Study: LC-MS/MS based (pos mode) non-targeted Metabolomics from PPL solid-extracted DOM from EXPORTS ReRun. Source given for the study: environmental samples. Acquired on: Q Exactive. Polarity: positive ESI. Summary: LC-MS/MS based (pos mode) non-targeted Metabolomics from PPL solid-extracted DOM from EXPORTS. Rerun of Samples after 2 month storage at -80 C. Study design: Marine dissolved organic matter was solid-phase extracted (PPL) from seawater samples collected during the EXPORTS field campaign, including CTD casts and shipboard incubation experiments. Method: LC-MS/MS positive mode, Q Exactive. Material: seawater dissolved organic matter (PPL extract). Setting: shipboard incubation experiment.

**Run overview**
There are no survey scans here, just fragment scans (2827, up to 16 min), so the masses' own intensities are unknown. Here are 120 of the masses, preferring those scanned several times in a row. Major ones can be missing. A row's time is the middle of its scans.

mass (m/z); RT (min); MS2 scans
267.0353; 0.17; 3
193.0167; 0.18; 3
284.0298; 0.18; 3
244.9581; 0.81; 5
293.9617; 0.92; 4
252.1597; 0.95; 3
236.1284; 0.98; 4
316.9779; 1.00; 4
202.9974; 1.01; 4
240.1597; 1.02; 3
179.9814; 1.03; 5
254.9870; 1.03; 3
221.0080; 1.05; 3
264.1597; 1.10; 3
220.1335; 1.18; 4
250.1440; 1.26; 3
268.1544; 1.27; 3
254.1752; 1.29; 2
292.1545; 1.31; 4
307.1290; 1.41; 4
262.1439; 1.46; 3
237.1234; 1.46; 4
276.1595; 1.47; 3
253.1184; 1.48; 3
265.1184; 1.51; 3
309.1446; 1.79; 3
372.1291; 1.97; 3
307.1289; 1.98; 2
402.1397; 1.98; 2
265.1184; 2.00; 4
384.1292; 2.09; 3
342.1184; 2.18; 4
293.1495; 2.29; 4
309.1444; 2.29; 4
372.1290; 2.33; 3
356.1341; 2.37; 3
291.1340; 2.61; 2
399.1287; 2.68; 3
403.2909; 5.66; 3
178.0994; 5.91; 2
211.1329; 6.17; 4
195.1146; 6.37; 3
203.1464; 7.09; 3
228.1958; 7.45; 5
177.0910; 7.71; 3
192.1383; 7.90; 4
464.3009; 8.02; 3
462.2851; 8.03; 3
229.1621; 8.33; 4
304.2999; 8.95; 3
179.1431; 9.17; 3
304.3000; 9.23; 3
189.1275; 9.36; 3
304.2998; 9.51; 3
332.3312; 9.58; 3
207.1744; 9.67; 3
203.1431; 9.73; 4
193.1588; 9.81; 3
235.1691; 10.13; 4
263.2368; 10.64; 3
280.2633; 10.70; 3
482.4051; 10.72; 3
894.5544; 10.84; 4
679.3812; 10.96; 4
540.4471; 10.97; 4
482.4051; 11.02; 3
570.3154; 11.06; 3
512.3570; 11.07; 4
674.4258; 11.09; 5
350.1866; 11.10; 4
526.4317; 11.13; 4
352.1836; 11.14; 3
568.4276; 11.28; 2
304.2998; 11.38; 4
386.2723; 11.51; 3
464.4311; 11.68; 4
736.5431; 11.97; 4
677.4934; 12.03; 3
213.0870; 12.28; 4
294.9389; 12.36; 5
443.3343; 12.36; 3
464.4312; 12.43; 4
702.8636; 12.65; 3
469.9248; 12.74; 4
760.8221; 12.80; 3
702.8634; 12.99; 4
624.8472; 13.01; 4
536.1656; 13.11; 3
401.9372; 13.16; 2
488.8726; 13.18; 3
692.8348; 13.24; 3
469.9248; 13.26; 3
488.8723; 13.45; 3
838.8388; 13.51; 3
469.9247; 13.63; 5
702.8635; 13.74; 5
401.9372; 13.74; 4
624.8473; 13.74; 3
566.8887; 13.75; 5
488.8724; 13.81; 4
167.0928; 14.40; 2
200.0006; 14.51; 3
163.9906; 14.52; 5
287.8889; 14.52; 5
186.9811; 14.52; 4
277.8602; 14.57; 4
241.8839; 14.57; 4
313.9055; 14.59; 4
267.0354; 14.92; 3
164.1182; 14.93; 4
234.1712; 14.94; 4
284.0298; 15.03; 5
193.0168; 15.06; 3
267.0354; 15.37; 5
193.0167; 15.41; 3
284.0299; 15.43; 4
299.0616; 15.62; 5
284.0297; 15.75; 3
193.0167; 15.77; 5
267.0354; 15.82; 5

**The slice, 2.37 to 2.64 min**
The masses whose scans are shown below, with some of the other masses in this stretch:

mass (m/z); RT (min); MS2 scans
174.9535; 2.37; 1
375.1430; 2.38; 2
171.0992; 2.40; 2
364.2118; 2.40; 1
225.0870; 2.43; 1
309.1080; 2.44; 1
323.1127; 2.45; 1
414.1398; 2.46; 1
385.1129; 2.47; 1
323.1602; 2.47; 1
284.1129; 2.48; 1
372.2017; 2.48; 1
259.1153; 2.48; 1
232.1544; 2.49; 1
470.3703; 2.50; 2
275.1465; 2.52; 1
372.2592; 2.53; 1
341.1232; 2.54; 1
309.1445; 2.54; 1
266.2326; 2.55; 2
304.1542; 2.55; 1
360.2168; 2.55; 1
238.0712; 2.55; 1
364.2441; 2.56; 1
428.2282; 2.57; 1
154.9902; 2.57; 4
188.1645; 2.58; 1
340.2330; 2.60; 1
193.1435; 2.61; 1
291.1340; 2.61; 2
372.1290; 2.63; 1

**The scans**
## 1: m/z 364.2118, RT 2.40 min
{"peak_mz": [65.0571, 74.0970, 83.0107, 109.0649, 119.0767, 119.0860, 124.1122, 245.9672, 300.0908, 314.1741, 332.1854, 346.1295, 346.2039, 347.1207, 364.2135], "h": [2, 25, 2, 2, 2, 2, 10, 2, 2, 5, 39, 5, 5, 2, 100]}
Best ion formula, uncertain: C20H30NO5+.

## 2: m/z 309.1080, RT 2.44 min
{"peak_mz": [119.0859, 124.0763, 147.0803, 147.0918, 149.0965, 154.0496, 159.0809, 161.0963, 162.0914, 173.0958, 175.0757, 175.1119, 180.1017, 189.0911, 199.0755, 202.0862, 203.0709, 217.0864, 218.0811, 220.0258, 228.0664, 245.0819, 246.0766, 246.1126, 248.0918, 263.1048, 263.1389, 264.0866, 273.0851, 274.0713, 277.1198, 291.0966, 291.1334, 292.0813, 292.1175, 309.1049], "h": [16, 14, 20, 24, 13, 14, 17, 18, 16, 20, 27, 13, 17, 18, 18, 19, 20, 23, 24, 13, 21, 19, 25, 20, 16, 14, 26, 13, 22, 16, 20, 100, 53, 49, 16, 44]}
Ion C14H17N2O6+, likely [M+H]+ of C14H16N2O6; structure open. This scan alone may not settle the call.
Peak assignments:
274.0713 C14H12NO5+ loss of H2O + NH3
264.0866 C13H14NO5+ loss of CH3NO
248.0918 C13H14NO4+ loss of CH3NO2
246.0766 C13H12NO4+ loss of CH5NO2
228.0664 C13H10NO3+
218.0811 C12H12NO3+ loss of C2H5NO3
217.0864 C13H13O3+ loss of CH4N2O3
203.0709 C12H11O3+
202.0862 C12H12NO2+
199.0755 C13H11O2+
189.0911 C12H13O2+
180.1017 C10H14NO2+
175.1119 C12H15O+
175.0757 C11H11O2+
173.0958 C12H13O+
162.0914 C10H12NO+
161.0963 C11H13O+
159.0809 C11H11O+
154.0496 C7H8NO3+
149.0965 C10H13O+
147.0918 C9H11N2+
147.0803 C10H11O+
124.0763 C7H10NO+
119.0859 C9H11+

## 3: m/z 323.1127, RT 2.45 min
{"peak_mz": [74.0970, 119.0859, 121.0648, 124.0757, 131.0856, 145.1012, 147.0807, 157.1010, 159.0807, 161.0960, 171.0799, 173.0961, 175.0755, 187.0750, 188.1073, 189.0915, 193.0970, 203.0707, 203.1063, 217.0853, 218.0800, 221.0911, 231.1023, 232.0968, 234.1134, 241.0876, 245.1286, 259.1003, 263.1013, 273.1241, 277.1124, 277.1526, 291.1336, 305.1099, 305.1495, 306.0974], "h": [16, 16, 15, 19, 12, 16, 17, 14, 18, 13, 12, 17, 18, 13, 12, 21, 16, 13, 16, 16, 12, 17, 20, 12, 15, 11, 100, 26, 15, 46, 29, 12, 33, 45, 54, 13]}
Reads as metal adduct ion.

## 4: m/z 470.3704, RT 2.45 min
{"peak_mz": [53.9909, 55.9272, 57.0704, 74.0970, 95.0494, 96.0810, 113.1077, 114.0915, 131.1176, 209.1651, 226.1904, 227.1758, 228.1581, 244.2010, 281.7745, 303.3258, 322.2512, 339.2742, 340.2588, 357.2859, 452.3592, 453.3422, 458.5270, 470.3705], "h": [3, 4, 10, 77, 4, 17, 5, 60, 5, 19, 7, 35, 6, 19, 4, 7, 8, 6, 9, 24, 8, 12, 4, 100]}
Ion C24H48N5O4+, likely [M+H]+ of C24H47N5O4; structure open.
Peak assignments:
470.3705 C24H48N5O4+ precursor
357.2859 C18H37N4O3+
322.2512 C20H34O3+•
227.1758 C12H23N2O2+
209.1651 C12H21N2O+
131.1176 C6H15N2O+
114.0915 C6H12NO+
113.1077 C6H13N2+
96.0810 C6H10N+
95.0494 C6H7O+
74.0970 C4H12N+
57.0704 C4H9+
Chance of each structure for C24H47N5O4 [M+H]+:
NCCCCCC(=O)NCCCCCC(=O)NCCCCCC(=O)NCCCCCC(N)=O (in silico) (0.15)
not listed (0.85)

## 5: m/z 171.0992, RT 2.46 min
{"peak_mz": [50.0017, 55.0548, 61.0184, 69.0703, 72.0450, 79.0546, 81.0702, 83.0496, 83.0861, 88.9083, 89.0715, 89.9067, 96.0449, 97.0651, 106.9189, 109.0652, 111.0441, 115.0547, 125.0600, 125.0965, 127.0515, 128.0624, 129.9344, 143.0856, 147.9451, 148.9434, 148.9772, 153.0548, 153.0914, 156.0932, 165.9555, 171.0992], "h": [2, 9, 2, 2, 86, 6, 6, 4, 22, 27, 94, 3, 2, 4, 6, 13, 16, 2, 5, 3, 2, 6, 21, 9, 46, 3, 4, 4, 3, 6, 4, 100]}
Small ions: 111.0441 C6H7O2+.

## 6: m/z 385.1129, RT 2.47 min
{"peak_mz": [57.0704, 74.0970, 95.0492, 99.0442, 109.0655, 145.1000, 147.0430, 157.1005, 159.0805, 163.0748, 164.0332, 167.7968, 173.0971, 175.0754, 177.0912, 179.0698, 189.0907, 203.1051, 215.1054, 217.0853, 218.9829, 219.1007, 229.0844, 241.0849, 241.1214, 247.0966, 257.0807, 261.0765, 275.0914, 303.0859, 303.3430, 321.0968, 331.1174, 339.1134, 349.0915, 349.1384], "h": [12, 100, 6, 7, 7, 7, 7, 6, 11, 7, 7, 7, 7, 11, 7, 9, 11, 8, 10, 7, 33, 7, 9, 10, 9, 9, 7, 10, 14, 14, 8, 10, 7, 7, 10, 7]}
Composition C17H21O10+; not identified further. This scan alone may not settle the call. Some main peaks are unassigned, so the spectrum may be mixed.

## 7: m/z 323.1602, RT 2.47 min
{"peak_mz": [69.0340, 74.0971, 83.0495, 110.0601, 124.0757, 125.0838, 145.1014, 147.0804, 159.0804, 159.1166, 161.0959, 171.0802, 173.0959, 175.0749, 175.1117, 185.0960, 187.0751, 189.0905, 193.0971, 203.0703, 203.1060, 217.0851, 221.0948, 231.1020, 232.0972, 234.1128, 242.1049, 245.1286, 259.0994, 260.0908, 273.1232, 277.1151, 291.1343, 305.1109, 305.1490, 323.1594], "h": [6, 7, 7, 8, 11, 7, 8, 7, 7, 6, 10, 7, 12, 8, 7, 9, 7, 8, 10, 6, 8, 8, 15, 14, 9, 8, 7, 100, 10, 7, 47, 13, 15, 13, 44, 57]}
Best ion formula, uncertain: C16H23N2O5+.
Peak assignments:
323.1594 C16H23N2O5+ precursor
291.1343 C15H19N2O4+ loss of CH4O
273.1232 C15H17N2O3+
245.1286 C14H17N2O2+ loss of C2H6O3
234.1128 C13H16NO3+ loss of C3H7NO2
232.0972 C13H14NO3+ loss of C3H9NO2
231.1020 C14H15O3+ loss of C2H8N2O2
203.0703 C12H11O3+
193.0971 C10H13N2O2+
187.0751 C12H11O2+
185.0960 C13H13O+
175.1117 C12H15O+
175.0749 C11H11O2+
173.0959 C12H13O+
171.0802 C12H11O+
161.0959 C11H13O+
159.1166 C12H15+
159.0804 C11H11O+
147.0804 C10H11O+
145.1014 C11H13+
124.0757 C7H10NO+
110.0601 C6H8NO+
83.0495 C5H7O+
74.0971 C4H12N+
69.0340 C4H5O+

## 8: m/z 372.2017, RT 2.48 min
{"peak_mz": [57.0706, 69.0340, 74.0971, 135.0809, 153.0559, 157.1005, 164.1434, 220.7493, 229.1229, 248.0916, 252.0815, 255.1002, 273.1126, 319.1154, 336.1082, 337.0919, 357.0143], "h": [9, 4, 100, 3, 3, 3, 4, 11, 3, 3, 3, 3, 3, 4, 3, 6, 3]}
Ranked ion formulas (unconfirmed): C18H30NO7+ 0.62. Under C18H30NO7+: assigned product ions: 164.1434 C11H18N+, 57.0706 C4H9+.

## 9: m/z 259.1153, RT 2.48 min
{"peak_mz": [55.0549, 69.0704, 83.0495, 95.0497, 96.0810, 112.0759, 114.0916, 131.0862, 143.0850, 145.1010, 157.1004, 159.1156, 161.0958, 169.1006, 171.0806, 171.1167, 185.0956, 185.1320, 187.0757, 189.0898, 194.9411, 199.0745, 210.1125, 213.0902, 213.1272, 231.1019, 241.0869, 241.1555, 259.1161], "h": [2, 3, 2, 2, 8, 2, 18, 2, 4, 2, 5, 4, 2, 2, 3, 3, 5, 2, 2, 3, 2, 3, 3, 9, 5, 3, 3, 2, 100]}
Composition C10H20NaO6+; not identified further. This ion alone may not settle the call.

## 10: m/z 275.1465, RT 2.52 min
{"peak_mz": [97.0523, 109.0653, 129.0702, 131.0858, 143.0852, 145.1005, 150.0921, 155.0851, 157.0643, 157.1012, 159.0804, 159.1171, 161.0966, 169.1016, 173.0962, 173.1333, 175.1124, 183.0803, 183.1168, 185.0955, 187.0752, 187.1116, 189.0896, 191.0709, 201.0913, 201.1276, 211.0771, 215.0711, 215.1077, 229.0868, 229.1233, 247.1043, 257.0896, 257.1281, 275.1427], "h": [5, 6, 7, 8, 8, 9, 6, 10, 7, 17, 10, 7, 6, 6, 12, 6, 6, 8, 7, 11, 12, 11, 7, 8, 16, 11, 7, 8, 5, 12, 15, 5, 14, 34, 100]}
Likely calcium adduct ion: CaC11H27N2OS+.

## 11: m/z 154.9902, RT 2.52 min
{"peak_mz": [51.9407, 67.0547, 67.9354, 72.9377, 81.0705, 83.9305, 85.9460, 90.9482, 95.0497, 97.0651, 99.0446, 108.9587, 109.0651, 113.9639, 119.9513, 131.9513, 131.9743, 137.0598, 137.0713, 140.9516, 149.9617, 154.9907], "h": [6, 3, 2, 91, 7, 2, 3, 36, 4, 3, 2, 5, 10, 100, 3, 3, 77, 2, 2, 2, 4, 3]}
Reads as inorganic or metal-containing ion.

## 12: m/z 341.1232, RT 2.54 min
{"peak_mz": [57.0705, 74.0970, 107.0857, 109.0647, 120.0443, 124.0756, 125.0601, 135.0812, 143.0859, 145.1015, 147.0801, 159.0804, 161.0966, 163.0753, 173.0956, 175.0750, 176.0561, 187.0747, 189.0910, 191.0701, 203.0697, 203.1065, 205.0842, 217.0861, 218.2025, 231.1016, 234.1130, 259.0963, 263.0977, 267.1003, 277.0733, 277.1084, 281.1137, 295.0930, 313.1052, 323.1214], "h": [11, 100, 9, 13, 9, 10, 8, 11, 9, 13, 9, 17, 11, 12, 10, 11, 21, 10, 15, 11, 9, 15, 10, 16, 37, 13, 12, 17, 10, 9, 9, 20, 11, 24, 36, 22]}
Best ion formula, uncertain: C16H21O8+. This scan alone may not settle the call. Some main peaks are unassigned, so the spectrum may be mixed.

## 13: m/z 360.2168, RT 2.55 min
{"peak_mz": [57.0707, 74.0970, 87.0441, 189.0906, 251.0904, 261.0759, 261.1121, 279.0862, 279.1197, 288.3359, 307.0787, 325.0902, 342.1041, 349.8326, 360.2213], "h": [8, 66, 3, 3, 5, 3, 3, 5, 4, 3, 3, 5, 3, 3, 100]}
Ranked ion formulas (unconfirmed): C21H30NO4+ 0.49. Small ions: 74.0970 C4H12N+.

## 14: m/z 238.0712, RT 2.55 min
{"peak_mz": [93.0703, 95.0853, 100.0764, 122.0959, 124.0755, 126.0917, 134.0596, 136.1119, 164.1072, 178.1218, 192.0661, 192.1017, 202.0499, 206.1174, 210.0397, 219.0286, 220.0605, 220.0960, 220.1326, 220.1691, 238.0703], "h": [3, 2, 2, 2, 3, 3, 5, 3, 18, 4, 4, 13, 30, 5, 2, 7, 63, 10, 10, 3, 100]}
Best ion formula, uncertain: C11H12NO5+.
Peak assignments:
238.0703 C11H12NO5+ precursor
220.0605 C11H10NO4+ loss of H2O
202.0499 C11H8NO3+ loss of 2 H2O
192.0661 C10H10NO3+ loss of CH2O2
134.0596 C8H8NO+
124.0755 C7H10NO+
93.0703 C7H9+

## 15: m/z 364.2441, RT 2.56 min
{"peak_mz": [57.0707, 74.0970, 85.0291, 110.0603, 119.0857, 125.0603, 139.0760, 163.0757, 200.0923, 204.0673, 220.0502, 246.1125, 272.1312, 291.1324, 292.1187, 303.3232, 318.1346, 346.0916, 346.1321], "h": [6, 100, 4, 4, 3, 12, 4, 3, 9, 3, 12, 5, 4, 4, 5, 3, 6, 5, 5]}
Ranked ion formulas (unconfirmed): C16H34N3O6+ 0.36. Small ions: 125.0603 C7H9O2+, 74.0970 C4H12N+.

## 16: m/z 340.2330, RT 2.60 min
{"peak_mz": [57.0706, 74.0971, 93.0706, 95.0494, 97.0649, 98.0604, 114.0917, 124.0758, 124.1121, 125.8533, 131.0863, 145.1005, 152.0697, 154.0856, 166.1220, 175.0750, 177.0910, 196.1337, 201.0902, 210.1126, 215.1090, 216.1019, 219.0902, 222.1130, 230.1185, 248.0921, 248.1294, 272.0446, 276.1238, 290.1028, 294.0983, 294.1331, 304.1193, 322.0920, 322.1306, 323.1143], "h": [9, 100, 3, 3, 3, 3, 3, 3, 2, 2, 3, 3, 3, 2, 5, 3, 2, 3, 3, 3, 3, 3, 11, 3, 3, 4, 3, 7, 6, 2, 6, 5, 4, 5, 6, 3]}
Ranked ion formulas (unconfirmed): C15H34NO7+ 0.20. Small ions: 74.0971 C4H12N+.

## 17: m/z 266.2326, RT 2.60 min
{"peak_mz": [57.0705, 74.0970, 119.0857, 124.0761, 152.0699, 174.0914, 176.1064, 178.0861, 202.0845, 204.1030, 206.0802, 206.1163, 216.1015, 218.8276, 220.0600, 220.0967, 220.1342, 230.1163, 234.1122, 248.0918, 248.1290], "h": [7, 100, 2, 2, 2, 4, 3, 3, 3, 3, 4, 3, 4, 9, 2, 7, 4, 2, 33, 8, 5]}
Best ion formula, uncertain: C13H32NO4+. The call may need more than this one scan.
Peak assignments:
57.0705 C4H9+

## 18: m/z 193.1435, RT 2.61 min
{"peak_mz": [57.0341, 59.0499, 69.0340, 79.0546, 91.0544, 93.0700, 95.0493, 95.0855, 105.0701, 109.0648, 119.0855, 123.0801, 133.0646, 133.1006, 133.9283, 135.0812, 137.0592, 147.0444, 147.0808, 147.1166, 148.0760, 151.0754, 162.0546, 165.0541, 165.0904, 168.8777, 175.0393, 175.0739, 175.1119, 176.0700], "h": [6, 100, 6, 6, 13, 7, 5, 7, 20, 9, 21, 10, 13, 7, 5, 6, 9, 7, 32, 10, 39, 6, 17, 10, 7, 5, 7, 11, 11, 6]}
Ion C9H21O4+, likely [M+H]+ of C9H20O4; structure open.

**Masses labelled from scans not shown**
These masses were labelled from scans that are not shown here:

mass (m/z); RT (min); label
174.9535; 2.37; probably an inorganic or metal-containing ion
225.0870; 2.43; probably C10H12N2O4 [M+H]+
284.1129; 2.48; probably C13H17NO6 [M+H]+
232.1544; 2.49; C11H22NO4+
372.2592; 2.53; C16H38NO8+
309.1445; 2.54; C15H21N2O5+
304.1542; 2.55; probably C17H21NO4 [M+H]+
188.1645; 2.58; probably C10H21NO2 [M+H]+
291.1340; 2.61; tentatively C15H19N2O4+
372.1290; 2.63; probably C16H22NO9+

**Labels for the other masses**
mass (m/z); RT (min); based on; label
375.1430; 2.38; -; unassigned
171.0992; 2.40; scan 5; unassigned
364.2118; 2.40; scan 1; tentatively C20H30NO5+
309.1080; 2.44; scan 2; probably C14H16N2O6 [M+H]+
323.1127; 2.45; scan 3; probably a metal adduct ion
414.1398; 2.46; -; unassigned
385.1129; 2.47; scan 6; probably C17H21O10+ (the spectrum may be mixed)
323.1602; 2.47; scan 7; tentatively C16H23N2O5+
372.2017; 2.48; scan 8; unassigned
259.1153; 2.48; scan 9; probably C10H20NaO6+
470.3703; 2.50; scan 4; probably C24H47N5O4 [M+H]+
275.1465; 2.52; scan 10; probably a calcium adduct ion
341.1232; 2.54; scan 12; tentatively C16H21O8+ (the spectrum may be mixed)
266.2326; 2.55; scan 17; tentatively C13H32NO4+
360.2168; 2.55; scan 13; unassigned
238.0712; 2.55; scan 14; tentatively C11H12NO5+
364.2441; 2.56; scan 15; unassigned
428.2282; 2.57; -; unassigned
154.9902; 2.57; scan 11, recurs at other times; probably an inorganic or metal-containing ion (perhaps background, or a peak's tail)
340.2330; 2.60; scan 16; unassigned
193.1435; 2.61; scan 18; probably C9H20O4 [M+H]+